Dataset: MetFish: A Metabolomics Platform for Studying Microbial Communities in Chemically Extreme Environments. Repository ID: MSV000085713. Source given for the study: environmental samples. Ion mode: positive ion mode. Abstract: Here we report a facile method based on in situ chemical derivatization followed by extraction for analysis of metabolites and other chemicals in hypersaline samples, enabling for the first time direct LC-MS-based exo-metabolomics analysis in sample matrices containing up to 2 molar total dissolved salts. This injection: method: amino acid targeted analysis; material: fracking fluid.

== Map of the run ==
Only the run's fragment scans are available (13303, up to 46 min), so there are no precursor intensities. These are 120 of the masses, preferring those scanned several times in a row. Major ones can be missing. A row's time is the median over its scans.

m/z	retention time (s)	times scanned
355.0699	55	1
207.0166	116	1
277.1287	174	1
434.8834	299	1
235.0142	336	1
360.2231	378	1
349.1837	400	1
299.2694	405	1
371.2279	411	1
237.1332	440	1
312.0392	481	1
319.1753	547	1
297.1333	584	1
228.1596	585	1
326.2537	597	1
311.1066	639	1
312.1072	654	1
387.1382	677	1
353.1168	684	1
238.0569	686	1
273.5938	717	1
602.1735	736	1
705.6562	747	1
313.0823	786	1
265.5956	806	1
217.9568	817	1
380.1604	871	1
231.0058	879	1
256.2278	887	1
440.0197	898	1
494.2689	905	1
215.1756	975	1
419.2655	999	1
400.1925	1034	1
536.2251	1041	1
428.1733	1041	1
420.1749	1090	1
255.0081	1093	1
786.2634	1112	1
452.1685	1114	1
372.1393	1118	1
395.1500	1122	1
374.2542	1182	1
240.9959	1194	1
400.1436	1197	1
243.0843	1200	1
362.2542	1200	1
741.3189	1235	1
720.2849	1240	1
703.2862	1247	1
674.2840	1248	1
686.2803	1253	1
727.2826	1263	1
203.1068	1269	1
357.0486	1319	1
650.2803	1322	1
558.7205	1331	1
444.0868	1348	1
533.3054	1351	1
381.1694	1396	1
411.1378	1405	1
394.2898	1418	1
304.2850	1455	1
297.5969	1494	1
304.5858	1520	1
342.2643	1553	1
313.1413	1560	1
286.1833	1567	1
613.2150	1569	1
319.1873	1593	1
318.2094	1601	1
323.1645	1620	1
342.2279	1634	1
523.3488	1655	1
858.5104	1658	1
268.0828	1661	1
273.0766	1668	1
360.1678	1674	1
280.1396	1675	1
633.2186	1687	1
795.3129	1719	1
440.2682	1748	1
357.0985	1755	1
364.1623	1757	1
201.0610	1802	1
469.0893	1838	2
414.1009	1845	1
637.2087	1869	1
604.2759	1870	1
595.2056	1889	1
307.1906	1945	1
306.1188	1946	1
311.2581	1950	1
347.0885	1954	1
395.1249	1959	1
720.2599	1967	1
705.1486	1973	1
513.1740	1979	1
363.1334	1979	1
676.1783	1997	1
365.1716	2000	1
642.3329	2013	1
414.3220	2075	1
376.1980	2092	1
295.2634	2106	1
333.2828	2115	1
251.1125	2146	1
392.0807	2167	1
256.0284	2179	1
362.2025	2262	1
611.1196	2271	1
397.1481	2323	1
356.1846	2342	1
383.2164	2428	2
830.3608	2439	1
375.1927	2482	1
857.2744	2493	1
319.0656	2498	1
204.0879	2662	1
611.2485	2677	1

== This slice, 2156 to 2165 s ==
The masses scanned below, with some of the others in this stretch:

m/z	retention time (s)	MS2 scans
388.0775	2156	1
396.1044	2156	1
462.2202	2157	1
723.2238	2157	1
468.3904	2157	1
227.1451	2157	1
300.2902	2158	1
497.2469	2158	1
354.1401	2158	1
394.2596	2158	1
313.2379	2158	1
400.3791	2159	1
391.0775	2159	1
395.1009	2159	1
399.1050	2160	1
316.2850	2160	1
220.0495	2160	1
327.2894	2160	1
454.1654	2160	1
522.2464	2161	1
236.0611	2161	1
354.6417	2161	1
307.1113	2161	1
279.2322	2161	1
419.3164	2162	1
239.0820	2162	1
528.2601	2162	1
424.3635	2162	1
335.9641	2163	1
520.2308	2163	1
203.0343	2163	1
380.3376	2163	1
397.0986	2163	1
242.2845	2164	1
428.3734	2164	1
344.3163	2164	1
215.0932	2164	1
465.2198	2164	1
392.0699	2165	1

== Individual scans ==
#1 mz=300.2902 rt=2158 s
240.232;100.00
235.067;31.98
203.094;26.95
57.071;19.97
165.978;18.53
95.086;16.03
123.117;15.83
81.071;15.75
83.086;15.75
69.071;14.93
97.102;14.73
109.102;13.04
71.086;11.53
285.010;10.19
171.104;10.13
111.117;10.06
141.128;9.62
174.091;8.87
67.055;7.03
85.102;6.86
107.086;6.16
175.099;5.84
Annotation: The ion is C18H38NO2+. Confidence 0.96.
Peaks:
  57.071 = C4H9+
  67.055 = C5H7+
  69.071 = C5H9+
  71.086 = C5H11+
  81.071 = C6H9+
  83.086 = C6H11+
  85.102 = C6H13+
  95.086 = C7H11+
  97.102 = C7H13+
  107.086 = C8H11+
  109.102 = C8H13+
  111.117 = C8H15+
  123.117 = C9H15+
  141.128 = C9H17O+
  240.232 = C15H30NO+ loss of C3H8O

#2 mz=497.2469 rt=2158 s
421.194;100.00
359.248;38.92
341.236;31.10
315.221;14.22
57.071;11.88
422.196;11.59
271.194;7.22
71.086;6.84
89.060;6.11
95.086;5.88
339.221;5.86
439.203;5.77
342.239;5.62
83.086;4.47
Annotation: By mass alone: 95.086 C7H11+, 89.060 C4H9O2+, 71.086 C5H11+, 57.071 C4H9+.

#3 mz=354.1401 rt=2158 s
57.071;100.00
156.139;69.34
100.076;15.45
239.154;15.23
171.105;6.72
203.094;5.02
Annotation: Ranked ion formulas (unconfirmed): C13H24NO10+, score 0.82. Assuming C13H24NO10+: peaks explained: 156.139 C9H18NO+, 100.076 C5H10NO+, 57.071 C4H9+.

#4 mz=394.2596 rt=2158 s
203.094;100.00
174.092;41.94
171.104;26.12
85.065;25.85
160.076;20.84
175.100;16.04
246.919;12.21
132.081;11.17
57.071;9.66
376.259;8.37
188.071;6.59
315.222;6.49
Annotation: Tentative composition C22H36NO5+. Confidence 0.50.
Peaks:
  57.071 = C4H9+
  85.065 = C5H9O+
  132.081 = C9H10N+
  160.076 = C10H10NO+
  175.100 = C11H13NO+•
  188.071 = C11H10NO2+
  203.094 = C12H13NO2+•

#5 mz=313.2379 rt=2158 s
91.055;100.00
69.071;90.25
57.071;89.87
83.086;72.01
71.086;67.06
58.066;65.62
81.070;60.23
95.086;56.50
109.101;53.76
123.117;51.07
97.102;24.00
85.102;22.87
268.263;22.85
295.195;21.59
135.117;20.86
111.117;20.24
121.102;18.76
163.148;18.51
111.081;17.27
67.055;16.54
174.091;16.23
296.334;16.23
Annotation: The ion is C18H33O4+. Confidence 0.95.
Peaks:
  57.071 = C4H9+
  67.055 = C5H7+
  69.071 = C5H9+
  71.086 = C5H11+
  81.070 = C6H9+
  83.086 = C6H11+
  85.102 = C6H13+
  91.055 = C7H7+
  95.086 = C7H11+
  97.102 = C7H13+
  109.101 = C8H13+
  111.081 = C7H11O+
  111.117 = C8H15+
  121.102 = C9H13+
  123.117 = C9H15+
  135.117 = C10H15+
  163.148 = C12H19+

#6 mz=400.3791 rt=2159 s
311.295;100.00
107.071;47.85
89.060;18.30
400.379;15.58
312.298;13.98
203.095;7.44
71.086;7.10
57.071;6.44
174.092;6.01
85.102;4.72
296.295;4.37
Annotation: The ion is C24H50NO3+. Confidence 0.96.
Possible structures for C24H50NO3 [M]+ (probability):
  2-hydroxyethyl-dimethyl-(2-octadecanoyloxyethyl)azanium, CCCCCCCCCCCCCCCCCC(=O)OCC[N+](C)(C)CCO (37%)
  not listed (63%)
Peaks:
  57.071 = C4H9+
  71.086 = C5H11+
  85.102 = C6H13+
  107.071 = C4H11O3+
  311.295 = C20H39O2+ loss of C4H11NO
  400.379 = C24H50NO3+ (precursor)

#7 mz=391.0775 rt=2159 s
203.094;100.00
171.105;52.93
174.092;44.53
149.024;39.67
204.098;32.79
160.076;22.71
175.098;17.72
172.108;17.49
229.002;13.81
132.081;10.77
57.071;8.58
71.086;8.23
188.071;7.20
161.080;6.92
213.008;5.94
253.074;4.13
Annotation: By mass alone: 132.081 C9H10N+, 71.086 C5H11+, 57.071 C4H9+.

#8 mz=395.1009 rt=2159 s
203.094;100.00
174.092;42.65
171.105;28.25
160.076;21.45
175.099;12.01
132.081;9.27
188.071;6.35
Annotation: By mass alone: 132.081 C9H10N+. Ranked ion formulas (unconfirmed): C18H20ClN2O6+, score 0.14.

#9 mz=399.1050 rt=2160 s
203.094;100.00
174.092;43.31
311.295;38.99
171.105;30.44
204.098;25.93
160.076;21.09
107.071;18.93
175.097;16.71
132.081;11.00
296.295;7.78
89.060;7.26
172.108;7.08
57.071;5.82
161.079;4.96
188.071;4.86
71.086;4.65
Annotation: By mass alone: 132.081 C9H10N+, 107.071 C4H11O3+, 89.060 C4H9O2+, 57.071 C4H9+.

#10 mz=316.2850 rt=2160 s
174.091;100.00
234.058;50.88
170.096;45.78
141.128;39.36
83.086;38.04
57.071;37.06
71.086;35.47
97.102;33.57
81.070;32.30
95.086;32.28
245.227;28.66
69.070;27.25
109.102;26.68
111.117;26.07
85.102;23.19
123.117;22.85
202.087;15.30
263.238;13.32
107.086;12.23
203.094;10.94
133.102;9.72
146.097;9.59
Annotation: C18H38NO3+; most likely C18H34O3 as [M+NH4]+. No structure assigned. Confidence 1.00.
Peaks:
  57.071 = C4H9+
  69.070 = C5H9+
  71.086 = C5H11+
  81.070 = C6H9+
  83.086 = C6H11+
  85.102 = C6H13+
  95.086 = C7H11+
  97.102 = C7H13+
  107.086 = C8H11+
  109.102 = C8H13+
  111.117 = C8H15+
  123.117 = C9H15+
  133.102 = C10H13+
  141.128 = C9H17O+
  245.227 = C18H29+
  263.238 = C18H31O+ loss of 2 H2O + NH3

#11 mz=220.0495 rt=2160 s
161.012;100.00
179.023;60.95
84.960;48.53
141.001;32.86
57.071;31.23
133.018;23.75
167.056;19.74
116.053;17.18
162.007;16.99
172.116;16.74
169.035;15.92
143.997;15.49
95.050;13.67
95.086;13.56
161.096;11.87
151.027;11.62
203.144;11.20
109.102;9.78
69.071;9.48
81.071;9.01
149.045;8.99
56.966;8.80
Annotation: By mass alone: 69.071 C5H9+, 57.071 C4H9+.

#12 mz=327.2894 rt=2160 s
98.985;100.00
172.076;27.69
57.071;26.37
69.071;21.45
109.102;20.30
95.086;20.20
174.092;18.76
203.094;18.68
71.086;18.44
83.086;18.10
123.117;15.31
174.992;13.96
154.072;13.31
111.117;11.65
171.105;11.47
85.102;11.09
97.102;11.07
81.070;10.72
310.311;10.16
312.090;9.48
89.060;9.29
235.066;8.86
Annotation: Tentative composition C20H39O3+.

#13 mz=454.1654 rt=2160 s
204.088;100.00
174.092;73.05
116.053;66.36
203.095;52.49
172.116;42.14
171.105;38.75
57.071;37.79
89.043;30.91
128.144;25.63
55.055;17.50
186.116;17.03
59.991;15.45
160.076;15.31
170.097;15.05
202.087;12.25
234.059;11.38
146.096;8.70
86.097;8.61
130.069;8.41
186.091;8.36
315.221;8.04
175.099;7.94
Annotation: Ranked ion formulas (unconfirmed): C20H28N3O7S+, score 0.51. Top candidate: [M+H]+ of C20H27N3O7S. Assuming C20H28N3O7S+: assigned ions: 234.059 C12H12NO2S+, 204.088 C8H14NO5+, 202.087 C12H12NO2+, 172.116 C9H18NS+, 160.076 C10H10NO+, 146.096 C10H12N+, 130.069 C6H12NS+, 128.144 C8H18N+, 116.053 C5H10NS+, 89.043 C4H9S+, 86.097 C5H12N+, 59.991 CH2NS+, 57.071 C4H9+, 55.055 C4H7+.

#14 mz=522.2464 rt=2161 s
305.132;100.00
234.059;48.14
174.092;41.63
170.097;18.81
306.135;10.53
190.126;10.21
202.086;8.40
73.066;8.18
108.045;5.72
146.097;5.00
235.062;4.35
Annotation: By mass alone: 108.045 C6H6NO+, 73.066 C4H9O+. Ranked ion formulas (unconfirmed): C26H40N3O4S2+, score 0.28.

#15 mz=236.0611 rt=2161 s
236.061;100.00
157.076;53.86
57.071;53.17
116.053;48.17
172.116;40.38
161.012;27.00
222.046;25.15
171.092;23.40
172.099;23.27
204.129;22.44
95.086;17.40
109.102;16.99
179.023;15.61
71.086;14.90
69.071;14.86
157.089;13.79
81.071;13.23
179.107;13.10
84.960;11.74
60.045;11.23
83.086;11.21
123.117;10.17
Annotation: By mass alone: 95.086 C7H11+, 83.086 C6H11+, 81.071 C6H9+, 71.086 C5H11+, 69.071 C5H9+, 60.045 C2H6NO+, 57.071 C4H9+.

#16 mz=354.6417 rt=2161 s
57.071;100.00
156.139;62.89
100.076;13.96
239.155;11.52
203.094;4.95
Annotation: By mass alone: 100.076 C5H10NO+, 57.071 C4H9+.

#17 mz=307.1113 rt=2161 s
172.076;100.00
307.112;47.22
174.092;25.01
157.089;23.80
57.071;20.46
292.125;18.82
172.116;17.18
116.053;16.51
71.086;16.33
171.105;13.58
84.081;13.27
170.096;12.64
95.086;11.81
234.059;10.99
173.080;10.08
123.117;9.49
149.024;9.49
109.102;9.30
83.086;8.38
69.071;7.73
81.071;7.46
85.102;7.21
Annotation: Tentative composition C15H19N2O3S+. Confidence 0.75.
Peaks:
  57.071 = C4H9+
  69.071 = C5H9+
  71.086 = C5H11+
  81.071 = C6H9+
  83.086 = C6H11+
  84.081 = C5H10N+
  85.102 = C6H13+
  95.086 = C7H11+
  109.102 = C8H13+
  116.053 = C5H10NS+
  123.117 = C9H15+
  149.024 = C8H5O3+
  157.089 = C11H11N+•
  172.076 = C11H10NO+
  234.059 = C12H12NO2S+ loss of C3H7NO
  307.112 = C15H19N2O3S+ (precursor)

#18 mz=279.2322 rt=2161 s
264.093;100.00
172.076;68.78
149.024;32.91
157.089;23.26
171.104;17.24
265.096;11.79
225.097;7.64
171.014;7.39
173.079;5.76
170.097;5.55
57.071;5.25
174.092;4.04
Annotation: By mass alone: 57.071 C4H9+.

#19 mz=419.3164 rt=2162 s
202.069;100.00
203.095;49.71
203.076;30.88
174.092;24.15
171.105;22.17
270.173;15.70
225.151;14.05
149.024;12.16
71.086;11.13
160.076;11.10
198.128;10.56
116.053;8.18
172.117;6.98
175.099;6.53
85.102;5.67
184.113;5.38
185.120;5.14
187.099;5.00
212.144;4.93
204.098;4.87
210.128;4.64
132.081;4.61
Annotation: Tentative composition C26H43O4+. This spectrum alone may not be enough to confirm it. Much of the strong signal is not assigned to this ion.

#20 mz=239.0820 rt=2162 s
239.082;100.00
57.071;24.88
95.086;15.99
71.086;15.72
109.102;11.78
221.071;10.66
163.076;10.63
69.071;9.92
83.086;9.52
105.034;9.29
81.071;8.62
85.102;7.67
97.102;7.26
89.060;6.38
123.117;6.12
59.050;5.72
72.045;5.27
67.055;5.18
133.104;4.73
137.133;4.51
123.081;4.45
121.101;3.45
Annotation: Losses from the precursor: H2O to 221.071. By mass alone: 123.117 C9H15+, 123.081 C8H11O+, 121.101 C9H13+, 109.102 C8H13+, 97.102 C7H13+, 95.086 C7H11+, 85.102 C6H13+, 83.086 C6H11+, 81.071 C6H9+, 72.045 C3H6NO+, 71.086 C5H11+, 69.071 C5H9+, 67.055 C5H7+, 59.050 C3H7O+, 57.071 C4H9+.

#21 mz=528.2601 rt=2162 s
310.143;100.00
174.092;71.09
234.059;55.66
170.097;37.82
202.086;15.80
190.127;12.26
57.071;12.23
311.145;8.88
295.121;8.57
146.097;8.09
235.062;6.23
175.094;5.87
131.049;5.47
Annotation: Tentative composition C29H38NO8+. Confidence 0.57.
Peaks:
  57.071 = C4H9+
  131.049 = C9H7O+
  146.097 = C10H12N+
  202.086 = C12H12NO2+
  310.143 = C16H22O6+•

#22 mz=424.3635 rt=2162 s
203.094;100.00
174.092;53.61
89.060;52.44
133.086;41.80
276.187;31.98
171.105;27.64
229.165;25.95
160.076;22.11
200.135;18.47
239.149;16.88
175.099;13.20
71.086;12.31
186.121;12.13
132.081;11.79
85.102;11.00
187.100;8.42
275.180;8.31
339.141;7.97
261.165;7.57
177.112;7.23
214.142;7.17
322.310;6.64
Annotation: The ion is C22H50NO6+. A better scan would help confirm this.

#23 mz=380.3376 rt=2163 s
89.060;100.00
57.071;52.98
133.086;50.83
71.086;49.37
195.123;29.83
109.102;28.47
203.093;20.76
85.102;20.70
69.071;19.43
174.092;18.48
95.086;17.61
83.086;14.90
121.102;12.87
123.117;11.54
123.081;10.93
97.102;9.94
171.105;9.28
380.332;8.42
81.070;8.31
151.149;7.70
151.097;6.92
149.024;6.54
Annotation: Tentatively 3,6,9,12-Tetraoxatetracosan-1-ol, CCCCCCCCCCCCOCCOCCOCCOCCO or a related isomer (C20H42O5, [M+NH4]+). Confidence 0.55. Likely class: Organooxygen compounds.
Peaks:
  57.071 = C4H9+
  69.071 = C5H9+
  71.086 = C5H11+
  81.070 = C6H9+
  83.086 = C6H11+
  85.102 = C6H13+
  95.086 = C7H11+
  97.102 = C7H13+
  109.102 = C8H13+
  121.102 = C9H13+
  123.081 = C8H11O+
  123.117 = C9H15+
  151.097 = C6H15O4+
  151.149 = C11H19+
  195.123 = C8H19O5+

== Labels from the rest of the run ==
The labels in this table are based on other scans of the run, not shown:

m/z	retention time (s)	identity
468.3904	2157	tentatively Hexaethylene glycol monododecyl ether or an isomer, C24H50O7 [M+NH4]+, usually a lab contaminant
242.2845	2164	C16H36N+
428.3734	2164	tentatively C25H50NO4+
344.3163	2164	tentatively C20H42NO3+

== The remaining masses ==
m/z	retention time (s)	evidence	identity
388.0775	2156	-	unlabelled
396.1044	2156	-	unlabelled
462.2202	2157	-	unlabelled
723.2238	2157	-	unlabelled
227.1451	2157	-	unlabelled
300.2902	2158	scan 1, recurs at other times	C18H38NO2+ (perhaps background, or a peak's tail)
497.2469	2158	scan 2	unlabelled
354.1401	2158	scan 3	unlabelled
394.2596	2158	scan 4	tentatively C22H36NO5+
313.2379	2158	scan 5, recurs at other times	C18H33O4+ (perhaps background, or a peak's tail)
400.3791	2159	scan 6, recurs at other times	C24H50NO3+ (perhaps background, or a peak's tail)
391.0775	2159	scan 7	unlabelled
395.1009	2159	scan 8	unlabelled
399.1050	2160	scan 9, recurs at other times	unlabelled (perhaps background, or a peak's tail)
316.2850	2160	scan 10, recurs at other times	probably C18H34O3 [M+NH4]+ (perhaps background, or a peak's tail)
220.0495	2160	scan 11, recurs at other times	unlabelled (perhaps background, or a peak's tail)
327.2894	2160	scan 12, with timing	probably [M+H-2H2O]+ of the molecule that gives 380.3376 (tentatively 3,6,9,12-Tetraoxatetracosan-1-ol or an isomer), usually a lab contaminant
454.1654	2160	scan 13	unlabelled
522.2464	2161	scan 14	unlabelled
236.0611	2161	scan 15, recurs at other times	unlabelled (perhaps background, or a peak's tail)
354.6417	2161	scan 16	unlabelled
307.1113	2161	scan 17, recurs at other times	tentatively C15H19N2O3S+ (perhaps background, or a peak's tail)
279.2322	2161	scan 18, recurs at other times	unlabelled (perhaps background, or a peak's tail)
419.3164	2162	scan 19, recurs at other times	tentatively C26H43O4+ (the spectrum may be mixed) (perhaps background, or a peak's tail)
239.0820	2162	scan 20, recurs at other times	unlabelled (perhaps background, or a peak's tail)
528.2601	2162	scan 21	tentatively C29H38NO8+
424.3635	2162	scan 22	probably C22H50NO6+
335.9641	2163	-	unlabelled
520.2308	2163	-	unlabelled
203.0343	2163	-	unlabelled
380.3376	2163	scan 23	tentatively 3,6,9,12-Tetraoxatetracosan-1-ol or an isomer, C20H42O5 [M+NH4]+, usually a lab contaminant
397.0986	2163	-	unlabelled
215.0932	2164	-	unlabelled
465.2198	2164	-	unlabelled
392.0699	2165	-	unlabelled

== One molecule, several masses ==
- At 2163 s, 2 masses probably come from one molecule, tentatively 3,6,9,12-Tetraoxatetracosan-1-ol or an isomer (C20H42O5), usually a lab contaminant: 380.3376 [M+NH4]+ and 327.2894 [M+H-2H2O]+.